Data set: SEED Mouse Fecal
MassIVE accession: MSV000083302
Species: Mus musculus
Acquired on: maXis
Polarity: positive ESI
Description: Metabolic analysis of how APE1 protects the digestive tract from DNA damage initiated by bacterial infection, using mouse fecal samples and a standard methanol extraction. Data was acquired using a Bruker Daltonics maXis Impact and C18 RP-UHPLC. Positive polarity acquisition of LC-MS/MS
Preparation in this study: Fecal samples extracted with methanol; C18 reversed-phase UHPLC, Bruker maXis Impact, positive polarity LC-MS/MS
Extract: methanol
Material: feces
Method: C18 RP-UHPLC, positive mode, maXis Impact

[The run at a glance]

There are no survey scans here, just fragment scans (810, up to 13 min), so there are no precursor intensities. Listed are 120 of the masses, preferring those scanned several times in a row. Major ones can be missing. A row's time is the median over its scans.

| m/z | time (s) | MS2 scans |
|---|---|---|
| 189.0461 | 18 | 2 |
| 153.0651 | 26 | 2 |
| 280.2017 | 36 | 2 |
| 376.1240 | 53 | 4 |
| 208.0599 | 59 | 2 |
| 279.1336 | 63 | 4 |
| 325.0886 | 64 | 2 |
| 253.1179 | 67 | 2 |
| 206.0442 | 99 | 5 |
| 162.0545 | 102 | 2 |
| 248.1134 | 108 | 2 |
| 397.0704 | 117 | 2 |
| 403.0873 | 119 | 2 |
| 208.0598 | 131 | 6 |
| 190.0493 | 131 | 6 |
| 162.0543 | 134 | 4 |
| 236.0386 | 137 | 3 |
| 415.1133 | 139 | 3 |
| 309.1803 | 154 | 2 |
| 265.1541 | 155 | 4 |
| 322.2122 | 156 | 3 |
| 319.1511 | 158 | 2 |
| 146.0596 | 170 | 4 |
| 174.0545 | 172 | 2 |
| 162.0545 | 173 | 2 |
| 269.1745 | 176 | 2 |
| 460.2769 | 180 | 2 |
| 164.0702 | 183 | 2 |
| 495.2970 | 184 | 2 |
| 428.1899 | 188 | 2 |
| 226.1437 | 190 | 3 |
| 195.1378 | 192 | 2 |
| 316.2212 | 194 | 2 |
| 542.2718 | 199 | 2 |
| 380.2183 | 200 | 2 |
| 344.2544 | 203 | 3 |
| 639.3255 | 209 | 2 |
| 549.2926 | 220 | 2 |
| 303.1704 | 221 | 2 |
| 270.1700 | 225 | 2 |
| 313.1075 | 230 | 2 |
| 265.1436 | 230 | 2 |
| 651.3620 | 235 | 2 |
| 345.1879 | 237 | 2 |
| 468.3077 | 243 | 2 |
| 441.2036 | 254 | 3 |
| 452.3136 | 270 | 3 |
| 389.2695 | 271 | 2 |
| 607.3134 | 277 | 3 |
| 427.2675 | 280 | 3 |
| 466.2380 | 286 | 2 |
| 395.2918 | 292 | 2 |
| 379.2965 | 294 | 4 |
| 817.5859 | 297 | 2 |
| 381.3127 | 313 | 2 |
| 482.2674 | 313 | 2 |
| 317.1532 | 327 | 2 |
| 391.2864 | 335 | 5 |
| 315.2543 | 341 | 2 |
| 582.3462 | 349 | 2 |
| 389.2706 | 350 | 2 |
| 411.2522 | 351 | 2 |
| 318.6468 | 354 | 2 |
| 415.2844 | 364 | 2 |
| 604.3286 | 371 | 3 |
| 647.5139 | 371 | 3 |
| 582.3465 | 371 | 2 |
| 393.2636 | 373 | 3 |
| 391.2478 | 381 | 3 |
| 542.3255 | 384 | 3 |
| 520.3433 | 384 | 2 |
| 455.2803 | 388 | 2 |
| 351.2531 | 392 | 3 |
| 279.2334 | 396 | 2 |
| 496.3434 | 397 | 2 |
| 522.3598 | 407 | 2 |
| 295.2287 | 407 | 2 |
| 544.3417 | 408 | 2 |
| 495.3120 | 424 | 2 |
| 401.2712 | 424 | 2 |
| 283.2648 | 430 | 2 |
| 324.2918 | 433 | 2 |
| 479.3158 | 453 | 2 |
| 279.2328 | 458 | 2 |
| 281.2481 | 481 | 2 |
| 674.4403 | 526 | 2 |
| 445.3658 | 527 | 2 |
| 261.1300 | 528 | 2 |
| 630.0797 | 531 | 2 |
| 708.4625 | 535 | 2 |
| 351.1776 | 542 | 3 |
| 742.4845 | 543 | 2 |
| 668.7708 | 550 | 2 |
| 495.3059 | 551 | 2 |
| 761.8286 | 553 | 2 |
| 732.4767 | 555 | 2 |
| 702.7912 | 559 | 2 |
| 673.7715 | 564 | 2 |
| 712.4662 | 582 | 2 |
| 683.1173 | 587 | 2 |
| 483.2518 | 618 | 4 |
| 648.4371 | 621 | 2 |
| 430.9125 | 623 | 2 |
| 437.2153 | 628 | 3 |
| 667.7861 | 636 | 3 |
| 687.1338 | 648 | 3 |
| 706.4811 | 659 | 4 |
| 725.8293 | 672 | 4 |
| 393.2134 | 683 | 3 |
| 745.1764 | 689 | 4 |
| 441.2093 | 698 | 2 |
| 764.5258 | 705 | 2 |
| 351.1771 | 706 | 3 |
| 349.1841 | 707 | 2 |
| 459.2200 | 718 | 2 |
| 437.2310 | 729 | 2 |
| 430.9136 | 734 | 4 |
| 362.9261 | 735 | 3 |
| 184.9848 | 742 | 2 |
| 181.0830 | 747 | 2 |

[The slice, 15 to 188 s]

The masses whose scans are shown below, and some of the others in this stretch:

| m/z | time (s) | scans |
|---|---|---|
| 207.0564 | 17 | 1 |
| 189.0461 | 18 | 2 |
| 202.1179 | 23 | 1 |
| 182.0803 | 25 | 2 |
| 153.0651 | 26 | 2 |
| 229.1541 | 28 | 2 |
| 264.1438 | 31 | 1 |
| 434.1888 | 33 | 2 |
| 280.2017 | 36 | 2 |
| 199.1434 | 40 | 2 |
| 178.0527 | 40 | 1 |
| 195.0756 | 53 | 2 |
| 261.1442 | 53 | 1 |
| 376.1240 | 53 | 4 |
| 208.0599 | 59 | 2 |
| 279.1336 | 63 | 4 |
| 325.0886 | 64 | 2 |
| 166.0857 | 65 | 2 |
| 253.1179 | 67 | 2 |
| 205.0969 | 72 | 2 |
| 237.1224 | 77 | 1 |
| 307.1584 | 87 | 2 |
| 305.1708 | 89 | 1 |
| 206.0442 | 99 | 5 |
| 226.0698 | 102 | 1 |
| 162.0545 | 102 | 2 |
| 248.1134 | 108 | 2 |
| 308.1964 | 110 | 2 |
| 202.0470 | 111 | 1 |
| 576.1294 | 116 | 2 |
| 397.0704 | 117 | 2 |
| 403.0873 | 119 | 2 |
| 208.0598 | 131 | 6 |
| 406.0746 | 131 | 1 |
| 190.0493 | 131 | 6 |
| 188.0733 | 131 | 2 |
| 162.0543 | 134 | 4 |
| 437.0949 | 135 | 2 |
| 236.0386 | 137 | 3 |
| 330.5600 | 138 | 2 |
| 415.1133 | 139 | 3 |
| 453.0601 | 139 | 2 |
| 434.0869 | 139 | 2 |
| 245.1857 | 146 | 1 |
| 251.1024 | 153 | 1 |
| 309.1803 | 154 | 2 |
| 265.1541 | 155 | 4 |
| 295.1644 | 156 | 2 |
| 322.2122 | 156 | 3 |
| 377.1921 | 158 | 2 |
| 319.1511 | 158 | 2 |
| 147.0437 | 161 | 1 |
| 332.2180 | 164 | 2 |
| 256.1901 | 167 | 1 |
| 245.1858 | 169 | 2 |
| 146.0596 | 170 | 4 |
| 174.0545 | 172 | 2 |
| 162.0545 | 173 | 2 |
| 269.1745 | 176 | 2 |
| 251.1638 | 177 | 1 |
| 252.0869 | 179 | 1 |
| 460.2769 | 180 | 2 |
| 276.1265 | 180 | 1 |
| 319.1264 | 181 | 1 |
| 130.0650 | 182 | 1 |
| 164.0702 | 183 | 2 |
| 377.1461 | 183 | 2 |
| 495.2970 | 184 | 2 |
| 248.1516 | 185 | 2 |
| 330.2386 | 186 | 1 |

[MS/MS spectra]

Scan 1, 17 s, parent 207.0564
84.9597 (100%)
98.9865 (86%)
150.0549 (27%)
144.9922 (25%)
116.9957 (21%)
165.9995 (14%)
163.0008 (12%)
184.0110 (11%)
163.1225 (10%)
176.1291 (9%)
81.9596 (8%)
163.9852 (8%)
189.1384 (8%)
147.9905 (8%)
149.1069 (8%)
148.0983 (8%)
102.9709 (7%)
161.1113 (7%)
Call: Probably not a sample metabolite as such: calcium adduct ion, CaC9H13NO2+.

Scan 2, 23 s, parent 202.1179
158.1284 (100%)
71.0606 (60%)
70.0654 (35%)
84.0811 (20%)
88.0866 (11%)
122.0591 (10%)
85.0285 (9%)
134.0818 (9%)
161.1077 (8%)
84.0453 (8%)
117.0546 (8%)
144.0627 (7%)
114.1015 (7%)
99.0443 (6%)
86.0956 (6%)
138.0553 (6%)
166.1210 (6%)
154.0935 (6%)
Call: [M+H]+ of C8H15N3O3; best candidate, uncertain: 2-Oxo-5-(3,3-dimethylguanidine-1-yl)pentanoic acid, CN(C)C(N)=NCCCC(=O)C(=O)O.
Chance of each structure for C8H15N3O3 [M+H]+:
- 0.61 2-Oxo-5-(3,3-dimethylguanidine-1-yl)pentanoic acid, CN(C)C(N)=NCCCC(=O)C(=O)O
- 0.11 5-(3,3'-dimethylguanidino)-2-oxopentanoate, CN=C(NC)NCCCC(=O)C(=O)O
- 0.04 3-(dimethylaminocarbamoyl)-2-iminopentanoic acid, CCC(C(=N)C(=O)O)C(=O)NN(C)C
- 0.24 not listed
Peak assignments:
- 70.0654 C4H8N+ (C4H8N2O3 lost)
- 71.0606 C3H7N2+ (C5H9NO3 lost)
- 84.0453 C4H6NO+ (C4H10N2O2 lost)
- 84.0811 C5H10N+ (C3H6N2O3 lost)
- 85.0285 C4H5O2+ (C4H11N3O lost)
- 86.0956 C5H12N+ (C3H4N2O3 lost)
- 88.0866 C3H10N3+ (C5H6O3 lost)
- 99.0443 C5H7O2+ (C3H9N3O lost)
- 114.1015 C5H12N3+ (C3H4O3 lost)
- 117.0546 C5H9O3+ (C3H7N3 lost)
- 122.0591 C7H8NO+
- 134.0818 C5H12NO3+ (C3H4N2 lost)
- 138.0553 C7H8NO2+
- 158.1284 C7H16N3O+ (CO2 lost)

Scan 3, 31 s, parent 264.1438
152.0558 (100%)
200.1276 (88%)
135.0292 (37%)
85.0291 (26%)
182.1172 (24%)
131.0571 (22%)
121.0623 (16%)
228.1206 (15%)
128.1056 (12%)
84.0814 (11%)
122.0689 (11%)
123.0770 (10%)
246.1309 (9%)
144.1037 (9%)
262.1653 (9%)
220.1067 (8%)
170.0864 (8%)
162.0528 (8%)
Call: Likely formula C11H21NO6 ([M+H]+, ion C11H22NO6+). This scan alone may not settle the call.
Chance of each structure for C11H21NO6 [M+H]+:
- 0.17 CC(C)CC(NCC(=O)C(O)C(O)CO)C(=O)O
- 0.15 CC(C)CC(NCC1(O)OCC(O)C1O)C(=O)O (in silico)
- 0.68 not listed
Peak assignments:
- 84.0814 C5H10N+ (C6H12O6 lost)
- 85.0291 C4H5O2+ (C7H17NO4 lost)
- 128.1056 C7H14NO+ (C4H8O5 lost)
- 135.0292 C4H7O5+ (C7H15NO lost)
- 144.1037 C7H14NO2+ (C4H8O4 lost)
- 152.0558 C4H10NO5+ (C7H12O lost)
- 182.1172 C10H16NO2+
- 200.1276 C10H18NO3+ (CH2O2 + H2O lost)

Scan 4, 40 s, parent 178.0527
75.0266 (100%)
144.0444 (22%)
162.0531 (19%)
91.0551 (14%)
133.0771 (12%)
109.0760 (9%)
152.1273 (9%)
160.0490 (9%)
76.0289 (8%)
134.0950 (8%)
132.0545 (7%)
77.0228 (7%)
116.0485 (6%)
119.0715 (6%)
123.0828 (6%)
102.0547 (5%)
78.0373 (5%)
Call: Tentative composition C9H8NO3+. This scan alone may not settle the call. Much of the strong signal is not assigned to this ion.

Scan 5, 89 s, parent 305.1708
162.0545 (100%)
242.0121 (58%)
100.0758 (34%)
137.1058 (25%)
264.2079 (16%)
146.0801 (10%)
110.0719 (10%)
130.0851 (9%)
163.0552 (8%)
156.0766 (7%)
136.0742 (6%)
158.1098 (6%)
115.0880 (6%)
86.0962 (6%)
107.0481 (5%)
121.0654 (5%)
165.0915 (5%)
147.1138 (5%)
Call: Likely formula C13H24N2O6 ([M+H]+, ion C13H25N2O6+). This scan alone may not settle the call.
Peak assignments:
- 86.0962 C5H12N+
- 100.0758 C5H10NO+
- 107.0481 C7H7O+
- 115.0880 C5H11N2O+ (C8H14O5 lost)
- 121.0654 C8H9O+
- 130.0851 C6H12NO2+ (C7H13NO4 lost)
- 136.0742 C8H10NO+
- 137.1058 C8H13N2+ (C5H12O6 lost)
- 146.0801 C6H12NO3+ (C7H13NO3 lost)
- 147.1138 C6H15N2O2+ (C7H10O4 lost)
- 162.0545 C9H8NO2+
- 165.0915 C10H13O2+

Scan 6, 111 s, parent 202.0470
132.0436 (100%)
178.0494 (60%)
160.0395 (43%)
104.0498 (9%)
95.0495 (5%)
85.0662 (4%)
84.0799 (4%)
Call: [M+Na]+ of C9H9NO3; best candidate, uncertain: Hippuric acid, O=C(O)CNC(=O)c1ccccc1. This ion alone may not settle the call.
Peak assignments:
- 95.0495 C6H7O+ (C3H2NNaO2 lost)
- 104.0498 C7H6N+ (C2H3NaO3 lost)
- 160.0395 C9H6NO2+

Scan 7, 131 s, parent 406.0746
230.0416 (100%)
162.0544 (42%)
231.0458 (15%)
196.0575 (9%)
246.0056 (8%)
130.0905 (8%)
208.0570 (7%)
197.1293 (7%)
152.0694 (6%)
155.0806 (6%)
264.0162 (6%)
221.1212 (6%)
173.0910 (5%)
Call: Likely formula C16H17NO10 ([M+Na]+, ion C16H17NNaO10+). This ion alone may not settle the call.
Peak assignments:
- 196.0575 C7H11NNaO4+
- 208.0570 C8H11NNaO4+ (C8H6O6 lost)
- 230.0416 C10H9NNaO4+ (C6H8O6 lost)
- 264.0162 C11H6NO7+ (C5H11NaO3 lost)

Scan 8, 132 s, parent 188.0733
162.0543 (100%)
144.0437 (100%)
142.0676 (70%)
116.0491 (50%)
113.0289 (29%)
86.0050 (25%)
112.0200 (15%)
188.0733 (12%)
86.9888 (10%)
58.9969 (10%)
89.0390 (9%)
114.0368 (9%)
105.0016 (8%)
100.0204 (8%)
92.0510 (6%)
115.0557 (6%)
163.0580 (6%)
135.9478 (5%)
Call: Likely formula C8H13NO2S ([M+H]+, ion C8H14NO2S+).
Chance of each structure for C8H13NO2S [M+H]+:
- 0.45 2-butan-2-yl-4,5-dihydro-1,3-thiazole-4-carboxylic acid, CCC(C)C1=NC(C(=O)O)CS1
- 0.05 CCCCC1=NC(C(=O)O)CS1 (in silico)
- 0.03 CCC1(C)C=NC(C(=O)O)CS1 (in silico)
- 0.47 not listed
Peak assignments:
- 58.9969 C2H3S+ (C6H11NO2 lost)
- 86.0050 C3H4NS+ (C5H10O2 lost)
- 86.9888 C3H3OS+ (C5H11NO lost)
- 89.0390 C7H5+
- 92.0510 C6H6N+
- 100.0204 C4H6NS+ (C4H8O2 lost)
- 105.0016 C3H5O2S+ (C5H9N lost)
- 112.0200 C5H6NS+ (C3H8O2 lost)
- 114.0368 C5H8NS+ (C3H6O2 lost)
- 116.0491 C8H6N+
- 142.0676 C7H12NS+ (CH2O2 lost)
- 188.0733 C8H14NO2S+ (precursor)

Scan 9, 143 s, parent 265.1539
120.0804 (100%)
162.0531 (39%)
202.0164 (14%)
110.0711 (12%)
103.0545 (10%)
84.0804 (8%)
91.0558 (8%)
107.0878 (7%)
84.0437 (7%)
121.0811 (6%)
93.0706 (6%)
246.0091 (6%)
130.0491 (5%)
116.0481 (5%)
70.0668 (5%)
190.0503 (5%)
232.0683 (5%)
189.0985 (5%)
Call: Likely formula C14H20N2O3 ([M+H]+, ion C14H21N2O3+).
Peak assignments:
- 70.0668 C4H8N+ (C10H13NO3 lost)
- 84.0437 C4H6NO+ (C10H15NO2 lost)
- 84.0804 C5H10N+ (C9H11NO3 lost)
- 91.0558 C7H7+ (C7H14N2O3 lost)
- 93.0706 C7H9+ (C7H12N2O3 lost)
- 103.0545 C8H7+ (C6H14N2O3 lost)
- 116.0481 C8H6N+ (C6H15NO3 lost)
- 120.0804 C8H10N+ (C6H11NO3 lost)
- 130.0491 C5H8NO3+ (C9H13N lost)

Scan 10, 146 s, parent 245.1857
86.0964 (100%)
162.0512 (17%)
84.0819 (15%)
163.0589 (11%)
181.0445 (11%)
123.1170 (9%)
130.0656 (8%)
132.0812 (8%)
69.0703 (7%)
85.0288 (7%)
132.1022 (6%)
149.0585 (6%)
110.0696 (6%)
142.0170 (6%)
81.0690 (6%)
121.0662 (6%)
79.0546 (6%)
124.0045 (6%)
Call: Likely formula C12H24N2O3 ([M+H]+, ion C12H25N2O3+).
Chance of each structure for C12H24N2O3 [M+H]+:
- 0.07 Leucylleucine, CC(C)CC(N)C(=O)NC(CC(C)C)C(=O)O
- 0.05 H-Leu-Ile-OH, CCC(C)C(NC(=O)C(N)CC(C)C)C(=O)O
- 0.88 not listed
Peak assignments:
- 69.0703 C5H9+ (C7H16N2O3 lost)
- 79.0546 C6H7+
- 81.0690 C6H9+ (C6H16N2O3 lost)
- 84.0819 C5H10N+ (C7H15NO3 lost)
- 85.0288 C4H5O2+ (C8H20N2O lost)
- 86.0964 C5H12N+ (C7H13NO3 lost)
- 121.0662 C8H9O+
- 123.1170 C9H15+ (C3H10N2O3 lost)
- 130.0656 C9H8N+
- 132.0812 C9H10N+
- 132.1022 C6H14NO2+ (C6H11NO lost)

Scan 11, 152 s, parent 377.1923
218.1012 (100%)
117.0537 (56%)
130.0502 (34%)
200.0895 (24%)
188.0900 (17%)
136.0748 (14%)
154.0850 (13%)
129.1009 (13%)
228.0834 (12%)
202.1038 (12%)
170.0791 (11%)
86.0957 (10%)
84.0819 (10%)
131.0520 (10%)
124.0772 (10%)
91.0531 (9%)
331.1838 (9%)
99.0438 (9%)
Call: Likely formula C16H28N2O8 ([M+H]+, ion C16H29N2O8+). This scan alone may not settle the call.
Peak assignments:
- 84.0819 C5H10N+
- 86.0957 C5H12N+
- 91.0531 C7H7+
- 99.0438 C5H7O2+
- 117.0537 C5H9O3+
- 124.0772 C7H10NO+
- 129.1009 C6H13N2O+
- 130.0502 C5H8NO3+
- 136.0748 C8H10NO+
- 154.0850 C8H12NO2+
- 188.0900 C8H14NO4+ (C8H15NO4 lost)
- 218.1012 C9H16NO5+ (C7H13NO3 lost)
- 331.1838 C15H27N2O6+ (CH2O2 lost)

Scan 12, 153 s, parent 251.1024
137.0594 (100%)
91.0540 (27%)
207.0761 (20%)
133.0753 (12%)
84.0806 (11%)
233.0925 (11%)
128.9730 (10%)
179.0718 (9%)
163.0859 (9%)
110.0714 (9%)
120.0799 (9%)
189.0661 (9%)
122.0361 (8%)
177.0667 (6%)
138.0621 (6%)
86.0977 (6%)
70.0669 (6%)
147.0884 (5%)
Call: Likely formula C12H14N2O4 ([M+H]+, ion C12H15N2O4+).
Peak assignments:
- 70.0669 C4H8N+ (C8H7NO4 lost)
- 84.0806 C5H10N+ (C7H5NO4 lost)
- 91.0540 C7H7+ (C5H8N2O4 lost)
- 120.0799 C8H10N+ (C4H5NO4 lost)
- 133.0753 C8H9N2+ (C4H6O4 lost)
- 137.0594 C8H9O2+ (C4H6N2O2 lost)
- 163.0859 C9H11N2O+ (C3H4O3 lost)
- 177.0667 C9H9N2O2+ (C3H6O2 lost)
- 179.0718 C10H11O3+ (C2H4N2O lost)
- 189.0661 C10H9N2O2+ (C2H6O2 lost)
- 207.0761 C10H11N2O3+ (C2H4O lost)
- 233.0925 C12H13N2O3+ (H2O lost)

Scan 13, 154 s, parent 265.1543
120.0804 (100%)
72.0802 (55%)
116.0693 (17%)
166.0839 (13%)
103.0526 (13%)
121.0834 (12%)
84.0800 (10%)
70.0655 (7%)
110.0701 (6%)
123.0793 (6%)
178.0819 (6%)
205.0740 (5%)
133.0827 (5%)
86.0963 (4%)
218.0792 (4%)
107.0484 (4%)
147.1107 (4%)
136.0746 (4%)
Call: Likely formula C14H20N2O3 ([M+H]+, ion C14H21N2O3+). Likely class: Carboxylic acids and derivatives.
Chance of each structure for C14H20N2O3 [M+H]+:
- 0.10 Valylphenylalanine, CC(C)C(N)C(=O)NC(Cc1ccccc1)C(=O)O
- 0.90 not listed
Peak assignments:
- 70.0655 C4H8N+ (C10H13NO3 lost)
- 72.0802 C4H10N+ (C10H11NO3 lost)
- 84.0800 C5H10N+ (C9H11NO3 lost)
- 86.0963 C5H12N+ (C9H9NO3 lost)
- 103.0526 C8H7+ (C6H14N2O3 lost)
- 107.0484 C7H7O+ (C7H14N2O2 lost)
- 116.0693 C5H10NO2+ (C9H11NO lost)
- 120.0804 C8H10N+ (C6H11NO3 lost)
- 123.0793 C8H11O+ (C6H10N2O2 lost)
- 136.0746 C8H10NO+ (C6H11NO2 lost)

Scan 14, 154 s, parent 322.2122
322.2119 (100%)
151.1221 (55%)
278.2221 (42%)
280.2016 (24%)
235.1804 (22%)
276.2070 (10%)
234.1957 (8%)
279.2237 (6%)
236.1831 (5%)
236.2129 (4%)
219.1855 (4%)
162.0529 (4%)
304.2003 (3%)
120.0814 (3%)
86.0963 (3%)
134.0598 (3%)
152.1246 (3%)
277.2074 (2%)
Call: Tentative composition C17H28N3O3+.
Chance of each structure for C17H27N3O3 [M+H]+:
- 0.16 CC(=O)NC(CCCCNCCCCc1cccnc1)C(=O)O (in silico)
- 0.84 not listed
Peak assignments:
- 86.0963 C5H12N+
- 120.0814 C8H10N+
- 134.0598 C8H8NO+ (C9H20N2O2 lost)
- 151.1221 C9H15N2+ (C8H13NO3 lost)
- 219.1855 C14H23N2+ (C3H5NO3 lost)
- 234.1957 C14H24N3+ (C3H4O3 lost)
- 235.1804 C14H23N2O+ (C3H5NO2 lost)
- 236.2129 C14H26N3+ (C3H2O3 lost)
- 276.2070 C16H26N3O+ (CH2O2 lost)
- 278.2221 C16H28N3O+ (CO2 lost)
- 280.2016 C15H26N3O2+ (C2H2O lost)
- 304.2003 C17H26N3O2+ (H2O lost)
- 322.2119 C17H28N3O3+ (precursor)

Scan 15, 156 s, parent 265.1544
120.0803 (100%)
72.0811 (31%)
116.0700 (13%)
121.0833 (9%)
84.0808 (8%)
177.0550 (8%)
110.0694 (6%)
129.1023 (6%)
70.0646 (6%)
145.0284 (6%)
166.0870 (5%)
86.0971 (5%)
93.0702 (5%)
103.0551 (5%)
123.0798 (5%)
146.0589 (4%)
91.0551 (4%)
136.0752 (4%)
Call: Likely formula C14H20N2O3 ([M+H]+, ion C14H21N2O3+).
Chance of each structure for C14H20N2O3 [M+H]+:
- 0.10 Valylphenylalanine, CC(C)C(N)C(=O)NC(Cc1ccccc1)C(=O)O
- 0.90 not listed
Peak assignments:
- 70.0646 C4H8N+ (C10H13NO3 lost)
- 72.0811 C4H10N+ (C10H11NO3 lost)
- 84.0808 C5H10N+ (C9H11NO3 lost)
- 86.0971 C5H12N+ (C9H9NO3 lost)
- 93.0702 C7H9+ (C7H12N2O3 lost)
- 103.0551 C8H7+ (C6H14N2O3 lost)
- 116.0700 C5H10NO2+ (C9H11NO lost)
- 120.0803 C8H10N+ (C6H11NO3 lost)
- 123.0798 C8H11O+ (C6H10N2O2 lost)
- 129.1023 C6H13N2O+ (C8H8O2 lost)
- 145.0284 C9H5O2+
- 166.0870 C9H12NO2+ (C5H9NO lost)
- 177.0550 C10H9O3+ (C4H12N2 lost)

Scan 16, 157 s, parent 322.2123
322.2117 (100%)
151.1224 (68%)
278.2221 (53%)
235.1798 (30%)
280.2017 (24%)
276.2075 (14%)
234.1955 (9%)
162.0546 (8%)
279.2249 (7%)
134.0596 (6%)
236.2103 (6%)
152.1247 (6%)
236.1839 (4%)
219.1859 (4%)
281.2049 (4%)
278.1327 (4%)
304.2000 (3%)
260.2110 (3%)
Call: Tentative composition C17H28N3O3+. This scan alone may not settle the call.
Chance of each structure for C17H27N3O3 [M+H]+:
- 0.12 CC(=O)NC(CCCCNCCCCc1cccnc1)C(=O)O (in silico)
- 0.88 not listed
Peak assignments:
- 134.0596 C8H8NO+ (C9H20N2O2 lost)
- 151.1224 C9H15N2+ (C8H13NO3 lost)
- 162.0546 C9H8NO2+ (C8H20N2O lost)
- 219.1859 C14H23N2+ (C3H5NO3 lost)
- 234.1955 C14H24N3+ (C3H4O3 lost)
- 235.1798 C14H23N2O+ (C3H5NO2 lost)
- 236.2103 C14H26N3+ (C3H2O3 lost)
- 260.2110 C16H26N3+ (CH2O3 lost)
- 276.2075 C16H26N3O+ (CH2O2 lost)
- 278.2221 C16H28N3O+ (CO2 lost)
- 280.2017 C15H26N3O2+ (C2H2O lost)
- 304.2000 C17H26N3O2+ (H2O lost)
- 322.2117 C17H28N3O3+ (precursor)

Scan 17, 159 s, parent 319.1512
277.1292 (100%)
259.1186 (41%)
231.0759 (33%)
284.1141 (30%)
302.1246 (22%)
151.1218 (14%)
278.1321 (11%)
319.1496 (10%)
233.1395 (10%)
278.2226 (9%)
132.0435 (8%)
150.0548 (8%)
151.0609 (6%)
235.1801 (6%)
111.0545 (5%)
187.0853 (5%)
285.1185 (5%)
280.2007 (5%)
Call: Tentative composition C14H19N6O3+. This scan alone may not settle the call.
Peak assignments:
- 111.0545 C5H7N2O+
- 132.0435 C8H6NO+ (C6H13N5O2 lost)
- 150.0548 C8H8NO2+ (C6H11N5O lost)
- 151.0609 C6H7N4O+ (C8H12N2O2 lost)
- 151.1218 C9H15N2+ (C5H4N4O3 lost)
- 231.0759 C12H11N2O3+ (C2H8N4 lost)
- 233.1395 C12H17N4O+ (C2H2N2O2 lost)
- 259.1186 C13H15N4O2+ (CH4N2O lost)
- 277.1292 C13H17N4O3+ (CH2N2 lost)
- 284.1141 C14H14N5O2+ (H2O + NH3 lost)
- 302.1246 C14H16N5O3+ (NH3 lost)
- 319.1496 C14H19N6O3+ (precursor)

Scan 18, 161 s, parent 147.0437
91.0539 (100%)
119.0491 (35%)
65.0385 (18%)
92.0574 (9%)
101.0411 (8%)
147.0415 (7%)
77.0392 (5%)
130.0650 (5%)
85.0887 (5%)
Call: The ion is C9H7O2+. May be an in-source fragment.
Peak assignments:
- 65.0385 C5H5+ (C4H2O2 lost)
- 77.0392 C6H5+ (C3H2O2 lost)
- 91.0539 C7H7+ (C2O2 lost)
- 119.0491 C8H7O+ (CO lost)

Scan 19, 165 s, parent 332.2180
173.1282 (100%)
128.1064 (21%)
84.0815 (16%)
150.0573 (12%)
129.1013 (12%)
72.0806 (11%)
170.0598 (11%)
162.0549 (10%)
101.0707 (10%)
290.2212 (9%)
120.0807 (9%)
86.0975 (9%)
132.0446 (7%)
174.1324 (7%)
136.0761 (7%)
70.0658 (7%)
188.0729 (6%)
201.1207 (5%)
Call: Likely formula C15H29N3O5 ([M+H]+, ion C15H30N3O5+). This scan alone may not settle the call.
Peak assignments:
- 70.0658 C4H8N+
- 72.0806 C4H10N+
- 84.0815 C5H10N+
- 86.0975 C5H12N+
- 101.0707 C4H9N2O+
- 120.0807 C8H10N+
- 128.1064 C7H14NO+
- 129.1013 C6H13N2O+
- 132.0446 C8H6NO+
- 136.0761 C8H10NO+
- 162.0549 C9H8NO2+
- 170.0598 C11H8NO+
- 173.1282 C8H17N2O2+ (C7H13NO3 lost)

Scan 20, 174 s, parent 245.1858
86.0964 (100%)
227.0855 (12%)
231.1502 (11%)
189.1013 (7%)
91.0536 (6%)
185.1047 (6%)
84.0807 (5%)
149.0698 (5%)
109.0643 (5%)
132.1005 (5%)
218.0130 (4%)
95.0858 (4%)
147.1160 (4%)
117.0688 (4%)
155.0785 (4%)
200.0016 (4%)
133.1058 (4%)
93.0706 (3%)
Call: Likely formula C12H24N2O3 ([M+H]+, ion C12H25N2O3+).
Chance of each structure for C12H24N2O3 [M+H]+:
- 0.14 Leucylleucine, CC(C)CC(N)C(=O)NC(CC(C)C)C(=O)O
- 0.05 H-Leu-Ile-OH, CCC(C)C(NC(=O)C(N)CC(C)C)C(=O)O
- 0.05 2-[[(2S)-2-amino-4-methylpentanoyl]amino]hexanoic acid, CCCCC(NC(=O)C(N)CC(C)C)C(=O)O
- 0.76 not listed
Peak assignments:
- 84.0807 C5H10N+ (C7H15NO3 lost)
- 86.0964 C5H12N+ (C7H13NO3 lost)
- 91.0536 C7H7+
- 109.0643 C7H9O+
- 132.1005 C6H14NO2+ (C6H11NO lost)

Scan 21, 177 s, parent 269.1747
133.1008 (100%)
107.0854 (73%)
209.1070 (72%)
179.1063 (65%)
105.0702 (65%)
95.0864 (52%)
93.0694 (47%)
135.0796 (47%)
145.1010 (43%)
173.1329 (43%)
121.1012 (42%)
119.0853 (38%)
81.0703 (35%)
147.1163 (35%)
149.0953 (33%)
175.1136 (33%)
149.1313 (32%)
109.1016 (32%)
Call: Fragments with one fitting formula: 95.0864 C7H11+.

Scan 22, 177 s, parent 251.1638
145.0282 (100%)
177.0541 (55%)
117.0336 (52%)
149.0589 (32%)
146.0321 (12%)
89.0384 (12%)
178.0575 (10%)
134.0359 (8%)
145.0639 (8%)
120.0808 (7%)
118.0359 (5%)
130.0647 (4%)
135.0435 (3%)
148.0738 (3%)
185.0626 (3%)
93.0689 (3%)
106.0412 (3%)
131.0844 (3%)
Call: Tentative composition C15H23O3+. This ion alone may not settle the call. Much of the strong signal is not assigned to this ion.

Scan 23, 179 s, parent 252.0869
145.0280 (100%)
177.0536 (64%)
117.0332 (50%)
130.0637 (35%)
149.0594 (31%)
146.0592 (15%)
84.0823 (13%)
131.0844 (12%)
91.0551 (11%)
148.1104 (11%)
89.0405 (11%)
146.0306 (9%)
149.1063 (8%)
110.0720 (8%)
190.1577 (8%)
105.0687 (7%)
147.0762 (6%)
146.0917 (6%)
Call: [M+H]+ of C12H13NO5; best candidate, uncertain: N-feruloylglycine, COc1cc(C=CC(=O)NCC(=O)O)ccc1O.
Chance of each structure for C12H13NO5 [M+H]+:
- 0.56 N-feruloylglycine, COc1cc(C=CC(=O)NCC(=O)O)ccc1O
- 0.44 not listed
Peak assignments:
- 84.0823 C5H10N+ (C7H4O5 lost)
- 89.0405 C7H5+ (C5H9NO5 lost)
- 91.0551 C7H7+ (C5H7NO5 lost)
- 105.0687 C8H9+ (C4H5NO5 lost)
- 117.0332 C8H5O+ (C4H9NO4 lost)
- 130.0637 C9H8N+ (C3H6O5 lost)
- 131.0844 C10H11+ (C2H3NO5 lost)
- 145.0280 C9H5O2+ (C3H9NO3 lost)
- 146.0592 C9H8NO+ (C3H6O4 lost)
- 149.0594 C9H9O2+ (C3H5NO3 lost)
- 177.0536 C10H9O3+ (C2H5NO2 lost)

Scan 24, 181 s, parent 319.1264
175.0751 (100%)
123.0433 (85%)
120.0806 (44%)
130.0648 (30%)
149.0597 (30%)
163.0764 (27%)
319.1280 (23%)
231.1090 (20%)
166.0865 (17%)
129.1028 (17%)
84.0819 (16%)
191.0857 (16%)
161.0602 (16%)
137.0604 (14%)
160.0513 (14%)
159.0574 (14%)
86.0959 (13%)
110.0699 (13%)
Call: Ranked ion formulas (unconfirmed): C17H17F2N2O2+, score 0.11. Fragments with one fitting formula: 86.0959 C5H12N+, 84.0819 C5H10N+.

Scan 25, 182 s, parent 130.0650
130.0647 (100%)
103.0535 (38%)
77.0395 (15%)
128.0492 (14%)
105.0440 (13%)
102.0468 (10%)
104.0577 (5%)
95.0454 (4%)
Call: The ion is C9H8N+.
Peak assignments:
- 77.0395 C6H5+ (C3H3N lost)
- 103.0535 C8H7+ (HCN lost)
- 130.0647 C9H8N+ (precursor)

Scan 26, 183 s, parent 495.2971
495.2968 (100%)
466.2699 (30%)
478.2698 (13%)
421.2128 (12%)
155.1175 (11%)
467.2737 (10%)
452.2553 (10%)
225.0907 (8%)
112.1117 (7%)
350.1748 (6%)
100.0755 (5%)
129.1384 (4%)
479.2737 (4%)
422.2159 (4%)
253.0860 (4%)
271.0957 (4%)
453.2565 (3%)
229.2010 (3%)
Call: Likely formula C28H38N4O4 ([M+H]+, ion C28H39N4O4+).
Chance of each structure for C28H38N4O4 [M+H]+:
- 0.17 O=C1CC2NCCCNCCCCN(CCCN1)C(=O)CCc1ccc(O)c(c1)Oc1ccc2cc1 (in silico)
- 0.83 not listed
Peak assignments:
- 100.0755 C5H10NO+
- 112.1117 C7H14N+
- 129.1384 C7H17N2+
- 155.1175 C8H15N2O+
- 225.0907 C15H13O2+
- 229.2010 C11H25N4O+
- 253.0860 C16H13O3+
- 350.1748 C22H24NO3+ (C6H15N3O lost)
- 421.2128 C25H29N2O4+ (C3H10N2 lost)
- 452.2553 C26H34N3O4+ (C2H5N lost)
- 466.2699 C27H36N3O4+ (CH3N lost)
- 478.2698 C28H36N3O4+ (NH3 lost)
- 495.2968 C28H39N4O4+ (precursor)

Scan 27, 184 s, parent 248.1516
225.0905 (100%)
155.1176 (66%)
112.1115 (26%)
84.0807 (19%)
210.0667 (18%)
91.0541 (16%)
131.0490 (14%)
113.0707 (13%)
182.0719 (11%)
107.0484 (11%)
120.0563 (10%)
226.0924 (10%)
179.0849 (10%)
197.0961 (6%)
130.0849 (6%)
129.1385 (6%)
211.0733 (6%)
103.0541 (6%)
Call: Fragments with one fitting formula: 129.1385 C7H17N2+, 112.1115 C7H14N+, 84.0807 C5H10N+.

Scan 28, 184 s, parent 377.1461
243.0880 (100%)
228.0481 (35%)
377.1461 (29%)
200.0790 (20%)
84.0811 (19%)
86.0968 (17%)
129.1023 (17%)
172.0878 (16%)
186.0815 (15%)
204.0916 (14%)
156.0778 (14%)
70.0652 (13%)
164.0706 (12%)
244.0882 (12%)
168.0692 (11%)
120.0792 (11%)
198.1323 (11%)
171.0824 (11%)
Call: [M+H]+ of C17H20N4O6; best candidate, uncertain: Riboflavin, Cc1cc2nc3c(=O)[nH]c(=O)nc-3n(CC(O)C(O)C(O)CO)c2cc1C.
Chance of each structure for C17H20N4O6 [M+H]+:
- 0.58 Riboflavin, Cc1cc2nc3c(=O)[nH]c(=O)nc-3n(CC(O)C(O)C(O)CO)c2cc1C
- 0.11 Cc1ccc2c(nc3c(=O)[nH]c(=O)nc-3n2CC(O)C(O)C(O)CO)c1C
- 0.31 not listed
Peak assignments:
- 70.0652 C4H8N+
- 84.0811 C5H10N+
- 86.0968 C5H12N+
- 120.0792 C8H10N+
- 129.1023 C6H13N2O+
- 156.0778 C6H10N3O2+
- 164.0706 C9H10NO2+
- 171.0824 C12H11O+
- 172.0878 C10H10N3+
- 228.0481 C9H10NO6+ (C8H11N3 lost)
- 244.0882 C16H10N3+
- 377.1461 C17H21N4O6+ (precursor)

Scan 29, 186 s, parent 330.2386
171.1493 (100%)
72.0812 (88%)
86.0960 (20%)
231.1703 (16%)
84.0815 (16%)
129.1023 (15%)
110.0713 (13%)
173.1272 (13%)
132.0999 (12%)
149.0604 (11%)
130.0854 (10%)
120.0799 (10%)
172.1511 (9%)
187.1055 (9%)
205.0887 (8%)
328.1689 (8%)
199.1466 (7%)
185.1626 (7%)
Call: Likely formula C16H31N3O4 ([M+H]+, ion C16H32N3O4+).
Peak assignments:
- 72.0812 C4H10N+
- 84.0815 C5H10N+
- 86.0960 C5H12N+
- 110.0713 C5H8N3+
- 120.0799 C8H10N+
- 129.1023 C6H13N2O+
- 130.0854 C6H12NO2+
- 149.0604 C9H9O2+
- 171.1493 C9H19N2O+ (C7H13NO3 lost)
- 173.1272 C8H17N2O2+ (C8H15NO2 lost)
- 231.1703 C11H23N2O3+ (C5H9NO lost)

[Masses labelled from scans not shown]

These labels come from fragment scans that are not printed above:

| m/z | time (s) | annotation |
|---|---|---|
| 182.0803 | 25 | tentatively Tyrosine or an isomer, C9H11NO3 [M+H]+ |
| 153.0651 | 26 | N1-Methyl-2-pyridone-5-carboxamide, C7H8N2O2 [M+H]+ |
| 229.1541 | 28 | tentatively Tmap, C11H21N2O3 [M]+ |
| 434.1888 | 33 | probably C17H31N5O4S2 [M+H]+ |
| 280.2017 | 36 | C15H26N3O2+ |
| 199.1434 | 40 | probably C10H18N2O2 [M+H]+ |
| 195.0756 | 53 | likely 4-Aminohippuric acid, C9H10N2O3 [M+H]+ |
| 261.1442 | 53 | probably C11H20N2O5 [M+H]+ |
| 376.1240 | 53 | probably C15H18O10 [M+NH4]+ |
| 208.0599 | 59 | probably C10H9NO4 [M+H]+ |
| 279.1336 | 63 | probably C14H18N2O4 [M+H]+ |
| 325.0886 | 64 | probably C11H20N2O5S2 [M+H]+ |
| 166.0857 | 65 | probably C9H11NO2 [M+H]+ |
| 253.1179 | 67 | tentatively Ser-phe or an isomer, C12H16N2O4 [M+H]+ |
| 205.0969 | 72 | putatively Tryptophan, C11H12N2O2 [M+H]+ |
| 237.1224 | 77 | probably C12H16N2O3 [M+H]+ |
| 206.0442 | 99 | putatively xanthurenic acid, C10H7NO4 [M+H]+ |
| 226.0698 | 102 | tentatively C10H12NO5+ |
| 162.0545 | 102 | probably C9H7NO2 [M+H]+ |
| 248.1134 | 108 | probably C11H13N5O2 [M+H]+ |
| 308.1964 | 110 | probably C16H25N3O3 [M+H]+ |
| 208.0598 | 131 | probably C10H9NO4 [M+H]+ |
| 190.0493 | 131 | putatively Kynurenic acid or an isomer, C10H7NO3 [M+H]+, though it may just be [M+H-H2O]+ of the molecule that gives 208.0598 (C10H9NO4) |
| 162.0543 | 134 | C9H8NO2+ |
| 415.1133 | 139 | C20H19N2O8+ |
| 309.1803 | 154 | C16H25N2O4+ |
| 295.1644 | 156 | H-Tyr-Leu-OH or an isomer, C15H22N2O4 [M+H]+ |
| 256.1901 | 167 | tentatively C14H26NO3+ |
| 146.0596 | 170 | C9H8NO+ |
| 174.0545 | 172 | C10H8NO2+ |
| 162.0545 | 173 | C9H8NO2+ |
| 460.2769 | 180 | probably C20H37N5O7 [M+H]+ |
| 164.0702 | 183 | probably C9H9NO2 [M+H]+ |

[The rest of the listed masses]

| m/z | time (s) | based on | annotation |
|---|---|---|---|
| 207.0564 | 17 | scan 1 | probably a calcium adduct ion |
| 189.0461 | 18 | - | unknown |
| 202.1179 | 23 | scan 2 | tentatively 2-Oxo-5-(3,3-dimethylguanidine-1-yl)pentanoic acid, C8H15N3O3 [M+H]+ |
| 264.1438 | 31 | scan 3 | probably C11H21NO6 [M+H]+ |
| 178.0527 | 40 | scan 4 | tentatively C9H8NO3+ (the spectrum may be mixed) |
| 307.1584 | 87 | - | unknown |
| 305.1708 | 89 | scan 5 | probably C13H24N2O6 [M+H]+ |
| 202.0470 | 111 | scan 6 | tentatively Hippuric acid, C9H9NO3 [M+Na]+ |
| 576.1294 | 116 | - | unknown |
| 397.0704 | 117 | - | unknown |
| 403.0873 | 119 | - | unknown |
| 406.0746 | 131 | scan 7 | probably C16H17NO10 [M+Na]+ |
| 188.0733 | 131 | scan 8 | probably C8H13NO2S [M+H]+ |
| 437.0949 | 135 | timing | probably [2M+Na]+ of the molecule that gives 208.0598 (C10H9NO4) |
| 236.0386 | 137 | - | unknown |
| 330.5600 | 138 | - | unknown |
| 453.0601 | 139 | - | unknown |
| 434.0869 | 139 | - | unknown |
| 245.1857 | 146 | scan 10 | probably C12H24N2O3 [M+H]+ |
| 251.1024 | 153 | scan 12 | probably C12H14N2O4 [M+H]+ |
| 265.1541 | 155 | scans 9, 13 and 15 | probably C14H20N2O3 [M+H]+ |
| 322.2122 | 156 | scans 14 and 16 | tentatively C17H28N3O3+ |
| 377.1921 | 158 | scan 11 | probably C16H28N2O8 [M+H]+ |
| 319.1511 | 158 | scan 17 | tentatively C14H19N6O3+ |
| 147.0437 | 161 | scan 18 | C9H7O2+ |
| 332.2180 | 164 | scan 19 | probably C15H29N3O5 [M+H]+ |
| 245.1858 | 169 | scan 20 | probably C12H24N2O3 [M+H]+ |
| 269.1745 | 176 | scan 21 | unknown |
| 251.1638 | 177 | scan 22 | tentatively C15H23O3+ (the spectrum may be mixed) |
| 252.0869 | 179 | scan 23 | tentatively N-feruloylglycine, C12H13NO5 [M+H]+ |
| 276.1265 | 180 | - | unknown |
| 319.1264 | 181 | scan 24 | unknown |
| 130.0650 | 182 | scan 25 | C9H8N+ |
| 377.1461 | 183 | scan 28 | tentatively Riboflavin, C17H20N4O6 [M+H]+ |
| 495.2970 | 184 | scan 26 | probably C28H38N4O4 [M+H]+ |
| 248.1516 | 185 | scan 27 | unknown |
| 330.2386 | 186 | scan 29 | probably C16H31N3O4 [M+H]+ |

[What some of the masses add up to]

- At 131 s, 2 masses probably come from one molecule, C10H9NO4: 208.0598 [M+H]+ and 437.0949 [2M+Na]+.